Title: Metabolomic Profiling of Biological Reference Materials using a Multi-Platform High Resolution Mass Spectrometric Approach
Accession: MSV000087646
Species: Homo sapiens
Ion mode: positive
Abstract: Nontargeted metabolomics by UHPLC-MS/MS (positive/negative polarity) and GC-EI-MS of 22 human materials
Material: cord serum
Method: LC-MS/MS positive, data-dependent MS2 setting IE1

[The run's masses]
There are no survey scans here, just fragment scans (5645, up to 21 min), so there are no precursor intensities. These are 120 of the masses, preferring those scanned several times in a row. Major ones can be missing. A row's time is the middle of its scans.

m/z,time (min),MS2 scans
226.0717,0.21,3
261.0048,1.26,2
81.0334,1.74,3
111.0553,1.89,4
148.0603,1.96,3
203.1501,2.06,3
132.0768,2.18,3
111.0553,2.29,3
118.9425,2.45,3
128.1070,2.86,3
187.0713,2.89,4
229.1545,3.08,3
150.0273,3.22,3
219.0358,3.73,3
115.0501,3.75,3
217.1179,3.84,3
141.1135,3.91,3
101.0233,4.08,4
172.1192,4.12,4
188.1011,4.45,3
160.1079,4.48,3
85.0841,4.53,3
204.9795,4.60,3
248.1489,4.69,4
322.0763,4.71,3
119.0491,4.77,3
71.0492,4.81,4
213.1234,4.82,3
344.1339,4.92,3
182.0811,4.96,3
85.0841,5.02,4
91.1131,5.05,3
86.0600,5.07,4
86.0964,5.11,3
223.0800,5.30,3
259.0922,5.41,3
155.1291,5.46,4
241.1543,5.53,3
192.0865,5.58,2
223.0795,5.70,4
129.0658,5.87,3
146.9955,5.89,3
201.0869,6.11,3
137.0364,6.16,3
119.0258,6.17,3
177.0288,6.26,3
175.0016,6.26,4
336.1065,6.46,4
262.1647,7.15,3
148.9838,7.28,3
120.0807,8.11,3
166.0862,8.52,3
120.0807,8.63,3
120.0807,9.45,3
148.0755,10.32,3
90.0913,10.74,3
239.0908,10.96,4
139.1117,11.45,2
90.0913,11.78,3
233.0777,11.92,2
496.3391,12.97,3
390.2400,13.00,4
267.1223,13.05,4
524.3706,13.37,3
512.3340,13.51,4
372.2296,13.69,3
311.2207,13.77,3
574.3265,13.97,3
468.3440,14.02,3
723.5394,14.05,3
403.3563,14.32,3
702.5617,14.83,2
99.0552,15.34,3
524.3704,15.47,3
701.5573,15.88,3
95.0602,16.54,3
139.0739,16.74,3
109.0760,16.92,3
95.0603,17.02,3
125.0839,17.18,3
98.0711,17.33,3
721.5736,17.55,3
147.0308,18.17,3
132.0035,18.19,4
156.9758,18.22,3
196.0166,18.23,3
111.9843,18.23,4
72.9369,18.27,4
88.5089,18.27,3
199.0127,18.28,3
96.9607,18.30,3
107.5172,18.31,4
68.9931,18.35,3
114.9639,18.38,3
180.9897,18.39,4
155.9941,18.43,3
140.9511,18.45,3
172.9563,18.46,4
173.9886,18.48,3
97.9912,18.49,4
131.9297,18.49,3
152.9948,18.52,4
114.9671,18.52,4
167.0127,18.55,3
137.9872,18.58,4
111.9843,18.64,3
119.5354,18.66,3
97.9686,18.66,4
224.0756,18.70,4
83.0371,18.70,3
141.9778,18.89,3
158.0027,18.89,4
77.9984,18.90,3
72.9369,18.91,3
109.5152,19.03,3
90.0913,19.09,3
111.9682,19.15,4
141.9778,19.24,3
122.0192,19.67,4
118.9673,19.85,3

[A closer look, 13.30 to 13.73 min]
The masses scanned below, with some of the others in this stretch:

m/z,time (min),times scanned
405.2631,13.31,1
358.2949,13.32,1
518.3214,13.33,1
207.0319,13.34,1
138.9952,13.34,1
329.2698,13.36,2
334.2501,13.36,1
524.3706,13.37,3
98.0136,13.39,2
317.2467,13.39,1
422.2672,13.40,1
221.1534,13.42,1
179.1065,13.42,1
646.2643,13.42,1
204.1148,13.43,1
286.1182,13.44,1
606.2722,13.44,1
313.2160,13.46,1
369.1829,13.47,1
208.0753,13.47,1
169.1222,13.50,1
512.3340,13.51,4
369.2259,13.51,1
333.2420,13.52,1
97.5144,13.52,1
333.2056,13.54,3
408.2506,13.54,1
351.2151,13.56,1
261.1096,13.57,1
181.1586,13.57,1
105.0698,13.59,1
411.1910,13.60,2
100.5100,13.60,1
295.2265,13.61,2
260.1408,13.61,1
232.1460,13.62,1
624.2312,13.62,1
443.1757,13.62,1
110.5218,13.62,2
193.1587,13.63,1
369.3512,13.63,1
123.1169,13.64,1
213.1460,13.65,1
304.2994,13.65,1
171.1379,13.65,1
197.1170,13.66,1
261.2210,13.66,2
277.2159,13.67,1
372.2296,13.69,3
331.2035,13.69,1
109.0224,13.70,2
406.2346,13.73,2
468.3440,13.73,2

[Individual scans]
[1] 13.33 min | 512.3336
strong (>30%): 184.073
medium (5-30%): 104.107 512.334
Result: Tentatively the lipid LPC 16:0;O (C24H50NO8P, [M+H]+).
Peak assignments: 104.107 C5H14NO+; 184.073 C5H15NO4P+; 512.334 precursor

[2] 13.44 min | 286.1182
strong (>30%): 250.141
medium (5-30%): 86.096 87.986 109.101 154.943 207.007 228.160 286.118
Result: Ion formula probably C12H22ClNNaO3+.
Structure candidates for C12H22ClNO3 [M+Na]+, most likely first: 20% methyl 10-chloro-11-nitrosoundecanoate, COC(=O)CCCCCCCCC(Cl)CN=O; 80% something else
Peak assignments: 86.096 C5H12N+; 109.101 C8H13+; 228.160 C12H22NO3+; 250.141 C12H21NNaO3+; 286.118 precursor

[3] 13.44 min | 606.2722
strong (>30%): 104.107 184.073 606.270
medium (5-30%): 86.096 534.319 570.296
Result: By mass alone: 104.107 C5H14NO+, 86.096 C5H12N+. Commonly read as 104.107 (choline), though other structures fit. No formula scored well. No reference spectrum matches.

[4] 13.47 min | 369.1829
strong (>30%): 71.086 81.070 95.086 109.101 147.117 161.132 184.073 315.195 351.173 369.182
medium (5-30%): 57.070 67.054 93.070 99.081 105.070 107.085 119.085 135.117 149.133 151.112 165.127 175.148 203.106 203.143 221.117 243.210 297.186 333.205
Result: Neutral losses: H2O to 351.173. By mass alone: 165.127 C11H17O+, 161.132 C12H17+, 151.112 C10H15O+, 149.133 C11H17+, 147.117 C11H15+, 135.117 C10H15+, 119.085 C9H11+, 109.101 C8H13+, 107.085 C8H11+, 105.070 C8H9+, 99.081 C6H11O+, 95.086 C7H11+, 93.070 C7H9+, 81.070 C6H9+, 71.086 C5H11+, 67.054 C5H7+, 57.070 C4H9+. No formula scored well. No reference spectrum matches.

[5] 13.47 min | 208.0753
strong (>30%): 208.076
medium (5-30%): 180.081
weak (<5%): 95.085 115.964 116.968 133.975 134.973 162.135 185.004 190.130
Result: C14H10NO+; most likely C14H9NO as [M+H]+. No structure assigned.

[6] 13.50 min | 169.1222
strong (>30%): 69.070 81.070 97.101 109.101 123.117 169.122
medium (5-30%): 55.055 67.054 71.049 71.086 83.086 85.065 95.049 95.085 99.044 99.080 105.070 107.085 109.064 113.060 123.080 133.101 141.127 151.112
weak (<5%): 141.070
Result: Composition C10H17O2+; not identified further.
Peak assignments: 55.055 C4H7+; 67.054 C5H7+; 69.070 C5H9+; 71.049 C4H7O+; 71.086 C5H11+; 81.070 C6H9+; 83.086 C6H11+; 85.065 C5H9O+; 95.049 C6H7O+; 95.085 C7H11+; 97.101 C7H13+; 99.044 C5H7O2+; 99.080 C6H11O+; 105.070 C8H9+; 107.085 C8H11+; 109.064 C7H9O+; 109.101 C8H13+; 113.060 C6H9O2+; 123.080 C8H11O+; 123.117 C9H15+; 133.101 C10H13+; 141.127 C9H17O+; 151.112 C10H15O+; 169.122 precursor

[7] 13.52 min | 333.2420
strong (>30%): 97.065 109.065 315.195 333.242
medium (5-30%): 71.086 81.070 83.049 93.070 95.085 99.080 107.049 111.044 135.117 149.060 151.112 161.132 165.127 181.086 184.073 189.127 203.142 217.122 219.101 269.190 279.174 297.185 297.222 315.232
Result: C21H33O3+; most likely C21H32O3 as [M+H]+. No structure assigned.
Structure candidates for C21H32O3 [M+H]+, most likely first: 28% CC(O)C1(O)CCC2C3CCC4=CC(=O)CCC4(C)C3CCC21C; 8% CC12CCC(=O)C=C1CCC1C2CCC2(C)C(CC(O)O)CCC12; 7% 4-pregnen-20,21-diol-3-one, CC12CCC(=O)C=C1CCC1C2CCC2(C)C(C(O)CO)CCC12; 3% CC(O)(O)C1CCC2C3CCC4=CC(=O)CCC4(C)C3CCC21C; 3% 17,21-Dihydroxypregn-4-en-3-one, CC12CCC(=O)C=C1CCC1C2CCC2(C)C1CCC2(O)CCO; 51% something else
Peak assignments: 71.086 C5H11+; 81.070 C6H9+; 83.049 C5H7O+; 93.070 C7H9+; 95.085 C7H11+; 97.065 C6H9O+; 99.080 C6H11O+; 107.049 C7H7O+; 109.065 C7H9O+; 111.044 C6H7O2+; 135.117 C10H15+; 149.060 C9H9O2+; 151.112 C10H15O+; 161.132 C12H17+; 165.127 C11H17O+; 181.086 C10H13O3+; 189.127 C13H17O+; 203.142 C14H19O+; 217.122 C14H17O2+; 219.101 C13H15O3+; 269.190 C19H25O+; 297.222 C21H29O+; 315.232 C21H31O2+; 333.242 precursor

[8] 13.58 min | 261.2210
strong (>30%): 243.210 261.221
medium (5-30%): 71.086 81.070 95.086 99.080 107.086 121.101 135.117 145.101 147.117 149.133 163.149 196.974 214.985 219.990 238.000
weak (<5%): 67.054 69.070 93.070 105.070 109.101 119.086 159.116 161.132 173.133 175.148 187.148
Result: Composition C18H29O+; not identified further.
Peak assignments: 67.054 C5H7+; 69.070 C5H9+; 71.086 C5H11+; 81.070 C6H9+; 93.070 C7H9+; 95.086 C7H11+; 99.080 C6H11O+; 105.070 C8H9+; 107.086 C8H11+; 109.101 C8H13+; 119.086 C9H11+; 121.101 C9H13+; 135.117 C10H15+; 145.101 C11H13+; 147.117 C11H15+; 149.133 C11H17+; 159.116 C12H15+; 161.132 C12H17+; 163.149 C12H19+; 173.133 C13H17+; 175.148 C13H19+; 187.148 C14H19+; 243.210 C18H27+; 261.221 precursor

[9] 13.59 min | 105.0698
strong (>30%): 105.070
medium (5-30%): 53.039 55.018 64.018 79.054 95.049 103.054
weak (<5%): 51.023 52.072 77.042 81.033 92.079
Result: Composition C8H9+; not identified further.

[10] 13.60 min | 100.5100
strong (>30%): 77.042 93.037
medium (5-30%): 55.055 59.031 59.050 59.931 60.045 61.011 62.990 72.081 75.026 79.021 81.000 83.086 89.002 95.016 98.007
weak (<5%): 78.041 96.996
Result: No formula scored well. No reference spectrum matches.

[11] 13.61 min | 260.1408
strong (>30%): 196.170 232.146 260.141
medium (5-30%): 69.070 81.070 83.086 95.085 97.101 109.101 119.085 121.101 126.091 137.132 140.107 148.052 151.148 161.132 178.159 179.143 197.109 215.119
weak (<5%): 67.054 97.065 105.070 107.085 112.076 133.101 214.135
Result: Neutral losses: CO to 232.146. Formula candidates: C12H23NO3P+, score 0.65; C13H23ClNO2+, score 0.11. The first would be C12H22NO3P as [M+H]+. If C12H23NO3P+: peaks explained: 178.159 C12H20N+, 161.132 C12H17+, 151.148 C11H19+, 137.132 C10H17+, 133.101 C10H13+, 121.101 C9H13+, 119.085 C9H11+, 109.101 C8H13+, 107.085 C8H11+, 105.070 C8H9+, 97.101 C7H13+, 95.085 C7H11+, 83.086 C6H11+, 81.070 C6H9+, 69.070 C5H9+, 67.054 C5H7+. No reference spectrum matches.

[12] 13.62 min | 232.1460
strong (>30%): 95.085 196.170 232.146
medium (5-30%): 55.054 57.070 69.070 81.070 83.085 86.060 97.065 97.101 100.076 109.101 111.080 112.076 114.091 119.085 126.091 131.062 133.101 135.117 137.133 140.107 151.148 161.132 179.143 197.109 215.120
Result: Neutral losses: NH3 to 215.120, H2O + NH3 to 197.109, HCl to 196.170. By mass alone: 161.132 C12H17+, 151.148 C11H19+, 140.107 C8H14NO+, 137.133 C10H17+, 135.117 C10H15+, 133.101 C10H13+, 126.091 C7H12NO+, 119.085 C9H11+, 114.091 C6H12NO+, 112.076 C6H10NO+, 111.080 C7H11O+, 109.101 C8H13+, 100.076 C5H10NO+, 97.101 C7H13+, 97.065 C6H9O+, 95.085 C7H11+, 86.060 C4H8NO+, 83.085 C6H11+, 81.070 C6H9+, 69.070 C5H9+, 57.070 C4H9+, 55.054 C4H7+. No formula scored well. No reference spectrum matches.

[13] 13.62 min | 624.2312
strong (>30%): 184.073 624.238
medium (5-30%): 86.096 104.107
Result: By mass alone: 104.107 C5H14NO+, 86.096 C5H12N+. Commonly read as 104.107 (choline), though other structures fit. Formula candidates: C33H35N3NaO8+, score 0.10. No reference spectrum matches.

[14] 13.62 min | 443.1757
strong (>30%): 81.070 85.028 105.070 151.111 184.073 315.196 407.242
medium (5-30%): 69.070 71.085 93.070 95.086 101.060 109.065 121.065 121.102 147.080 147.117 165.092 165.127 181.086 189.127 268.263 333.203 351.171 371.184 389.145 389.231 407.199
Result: Neutral losses: HCl to 407.199, 3 H2O to 389.145. By mass alone: 165.127 C11H17O+, 147.117 C11H15+, 121.102 C9H13+, 121.065 C8H9O+, 109.065 C7H9O+, 105.070 C8H9+, 101.060 C5H9O2+, 95.086 C7H11+, 93.070 C7H9+, 85.028 C4H5O2+, 81.070 C6H9+, 71.085 C5H11+, 69.070 C5H9+. No formula scored well. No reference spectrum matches.

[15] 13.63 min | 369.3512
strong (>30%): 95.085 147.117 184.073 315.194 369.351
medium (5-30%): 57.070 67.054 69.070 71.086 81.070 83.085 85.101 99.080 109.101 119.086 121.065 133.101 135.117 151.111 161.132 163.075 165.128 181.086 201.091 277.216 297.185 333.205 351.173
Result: By mass alone: 165.128 C11H17O+, 161.132 C12H17+, 151.111 C10H15O+, 147.117 C11H15+, 135.117 C10H15+, 133.101 C10H13+, 121.065 C8H9O+, 119.086 C9H11+, 109.101 C8H13+, 99.080 C6H11O+, 95.085 C7H11+, 85.101 C6H13+, 83.085 C6H11+, 81.070 C6H9+, 71.086 C5H11+, 69.070 C5H9+, 67.054 C5H7+, 57.070 C4H9+. No formula scored well. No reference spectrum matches.

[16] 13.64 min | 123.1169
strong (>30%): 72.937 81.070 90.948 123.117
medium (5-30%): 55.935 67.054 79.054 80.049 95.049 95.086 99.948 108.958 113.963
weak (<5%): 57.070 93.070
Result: Ion formula probably C9H15+.
Peak assignments: 57.070 C4H9+; 67.054 C5H7+; 79.054 C6H7+; 81.070 C6H9+; 93.070 C7H9+; 95.086 C7H11+; 123.117 precursor

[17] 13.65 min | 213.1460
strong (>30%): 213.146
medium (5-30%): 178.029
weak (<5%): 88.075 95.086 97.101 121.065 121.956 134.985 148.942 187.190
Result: No formula scored well. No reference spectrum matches.

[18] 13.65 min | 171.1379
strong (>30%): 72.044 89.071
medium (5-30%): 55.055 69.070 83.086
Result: C10H19O2+; most likely C10H18O2 as [M+H]+. No structure assigned.

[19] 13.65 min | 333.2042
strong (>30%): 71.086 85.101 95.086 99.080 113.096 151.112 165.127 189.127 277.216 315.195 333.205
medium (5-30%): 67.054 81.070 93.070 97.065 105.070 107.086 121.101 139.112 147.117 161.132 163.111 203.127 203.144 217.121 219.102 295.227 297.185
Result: Ion formula probably C20H29O4+.
Peak assignments: 67.054 C5H7+; 71.086 C5H11+; 81.070 C6H9+; 85.101 C6H13+; 93.070 C7H9+; 95.086 C7H11+; 97.065 C6H9O+; 99.080 C6H11O+; 105.070 C8H9+; 107.086 C8H11+; 113.096 C7H13O+; 121.101 C9H13+; 139.112 C9H15O+; 147.117 C11H15+; 151.112 C10H15O+; 161.132 C12H17+; 163.111 C11H15O+; 165.127 C11H17O+; 189.127 C13H17O+; 203.127 C10H19O4+; 219.102 C13H15O3+; 277.216 C18H29O2+; 297.185 C20H25O2+; 315.195 C20H27O3+; 333.205 precursor

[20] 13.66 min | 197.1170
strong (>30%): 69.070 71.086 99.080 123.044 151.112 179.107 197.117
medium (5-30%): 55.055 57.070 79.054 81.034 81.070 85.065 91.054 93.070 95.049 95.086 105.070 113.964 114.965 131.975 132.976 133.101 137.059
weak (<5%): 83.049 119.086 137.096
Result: C11H17O3+; most likely C11H16O3 as [M+H]+. No structure assigned.
Peak assignments: 55.055 C4H7+; 57.070 C4H9+; 69.070 C5H9+; 71.086 C5H11+; 79.054 C6H7+; 81.034 C5H5O+; 81.070 C6H9+; 83.049 C5H7O+; 85.065 C5H9O+; 91.054 C7H7+; 93.070 C7H9+; 95.049 C6H7O+; 95.086 C7H11+; 99.080 C6H11O+; 105.070 C8H9+; 119.086 C9H11+; 123.044 C7H7O2+; 133.101 C10H13+; 137.059 C8H9O2+; 137.096 C9H13O+; 151.112 C10H15O+; 179.107 C11H15O2+; 197.117 precursor

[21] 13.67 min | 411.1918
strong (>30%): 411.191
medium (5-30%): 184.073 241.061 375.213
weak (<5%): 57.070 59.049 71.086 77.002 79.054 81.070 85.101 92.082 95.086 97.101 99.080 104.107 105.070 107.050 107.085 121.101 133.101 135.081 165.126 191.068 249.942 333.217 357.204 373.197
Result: By mass alone: 135.081 C9H11O+, 133.101 C10H13+, 121.101 C9H13+, 104.107 C5H14NO+, 99.080 C6H11O+, 97.101 C7H13+, 95.086 C7H11+, 85.101 C6H13+, 81.070 C6H9+, 79.054 C6H7+, 71.086 C5H11+, 59.049 C3H7O+, 57.070 C4H9+. No formula scored well. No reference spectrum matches.

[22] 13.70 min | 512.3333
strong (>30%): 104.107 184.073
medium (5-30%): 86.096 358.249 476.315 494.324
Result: Tentatively the lipid LPC 16:0;O (C24H50NO8P, [M+H]+).
Peak assignments: 86.096 C5H12N+; 104.107 C5H14NO+; 184.073 C5H15NO4P+; 476.315 C24H47NO6P+; 494.324 C24H49NO7P+

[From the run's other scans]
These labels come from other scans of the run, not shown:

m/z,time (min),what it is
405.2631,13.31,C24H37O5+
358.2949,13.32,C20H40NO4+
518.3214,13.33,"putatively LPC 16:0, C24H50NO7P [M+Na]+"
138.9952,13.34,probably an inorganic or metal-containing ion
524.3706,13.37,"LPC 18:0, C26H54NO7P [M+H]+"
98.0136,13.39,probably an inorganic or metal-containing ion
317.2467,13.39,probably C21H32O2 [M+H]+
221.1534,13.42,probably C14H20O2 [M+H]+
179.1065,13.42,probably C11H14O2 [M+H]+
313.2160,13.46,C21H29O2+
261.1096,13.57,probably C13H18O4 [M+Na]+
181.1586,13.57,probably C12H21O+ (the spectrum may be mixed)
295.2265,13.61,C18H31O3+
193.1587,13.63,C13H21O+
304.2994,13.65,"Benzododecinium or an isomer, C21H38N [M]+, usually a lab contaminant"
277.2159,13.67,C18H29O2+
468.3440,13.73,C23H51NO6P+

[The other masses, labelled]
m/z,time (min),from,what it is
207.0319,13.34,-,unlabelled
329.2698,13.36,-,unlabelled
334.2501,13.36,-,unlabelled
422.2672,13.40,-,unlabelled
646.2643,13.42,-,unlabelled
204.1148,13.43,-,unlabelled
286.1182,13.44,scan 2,tentatively C12H22ClNNaO3+
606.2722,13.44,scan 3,unlabelled
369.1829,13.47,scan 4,unlabelled
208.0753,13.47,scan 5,probably C14H9NO [M+H]+
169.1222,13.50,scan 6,C10H17O2+
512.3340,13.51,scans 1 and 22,"tentatively LPC 16:0;O, C24H50NO8P [M+H]+"
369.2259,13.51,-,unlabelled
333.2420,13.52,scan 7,probably C21H32O3 [M+H]+
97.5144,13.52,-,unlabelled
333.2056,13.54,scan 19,tentatively C20H29O4+
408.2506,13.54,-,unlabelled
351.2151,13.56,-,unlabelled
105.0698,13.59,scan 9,probably C8H9+
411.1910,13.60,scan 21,unlabelled
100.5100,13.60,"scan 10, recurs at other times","unlabelled (perhaps background, or a peak's tail)"
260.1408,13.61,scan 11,unlabelled
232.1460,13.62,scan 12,unlabelled
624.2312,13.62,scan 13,unlabelled
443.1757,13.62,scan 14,unlabelled
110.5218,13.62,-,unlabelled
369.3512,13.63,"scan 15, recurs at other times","unlabelled (perhaps background, or a peak's tail)"
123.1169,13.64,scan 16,tentatively C9H15+
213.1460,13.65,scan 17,unlabelled
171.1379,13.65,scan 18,probably C10H18O2 [M+H]+
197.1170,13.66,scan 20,probably C11H16O3 [M+H]+
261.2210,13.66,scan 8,C18H29O+
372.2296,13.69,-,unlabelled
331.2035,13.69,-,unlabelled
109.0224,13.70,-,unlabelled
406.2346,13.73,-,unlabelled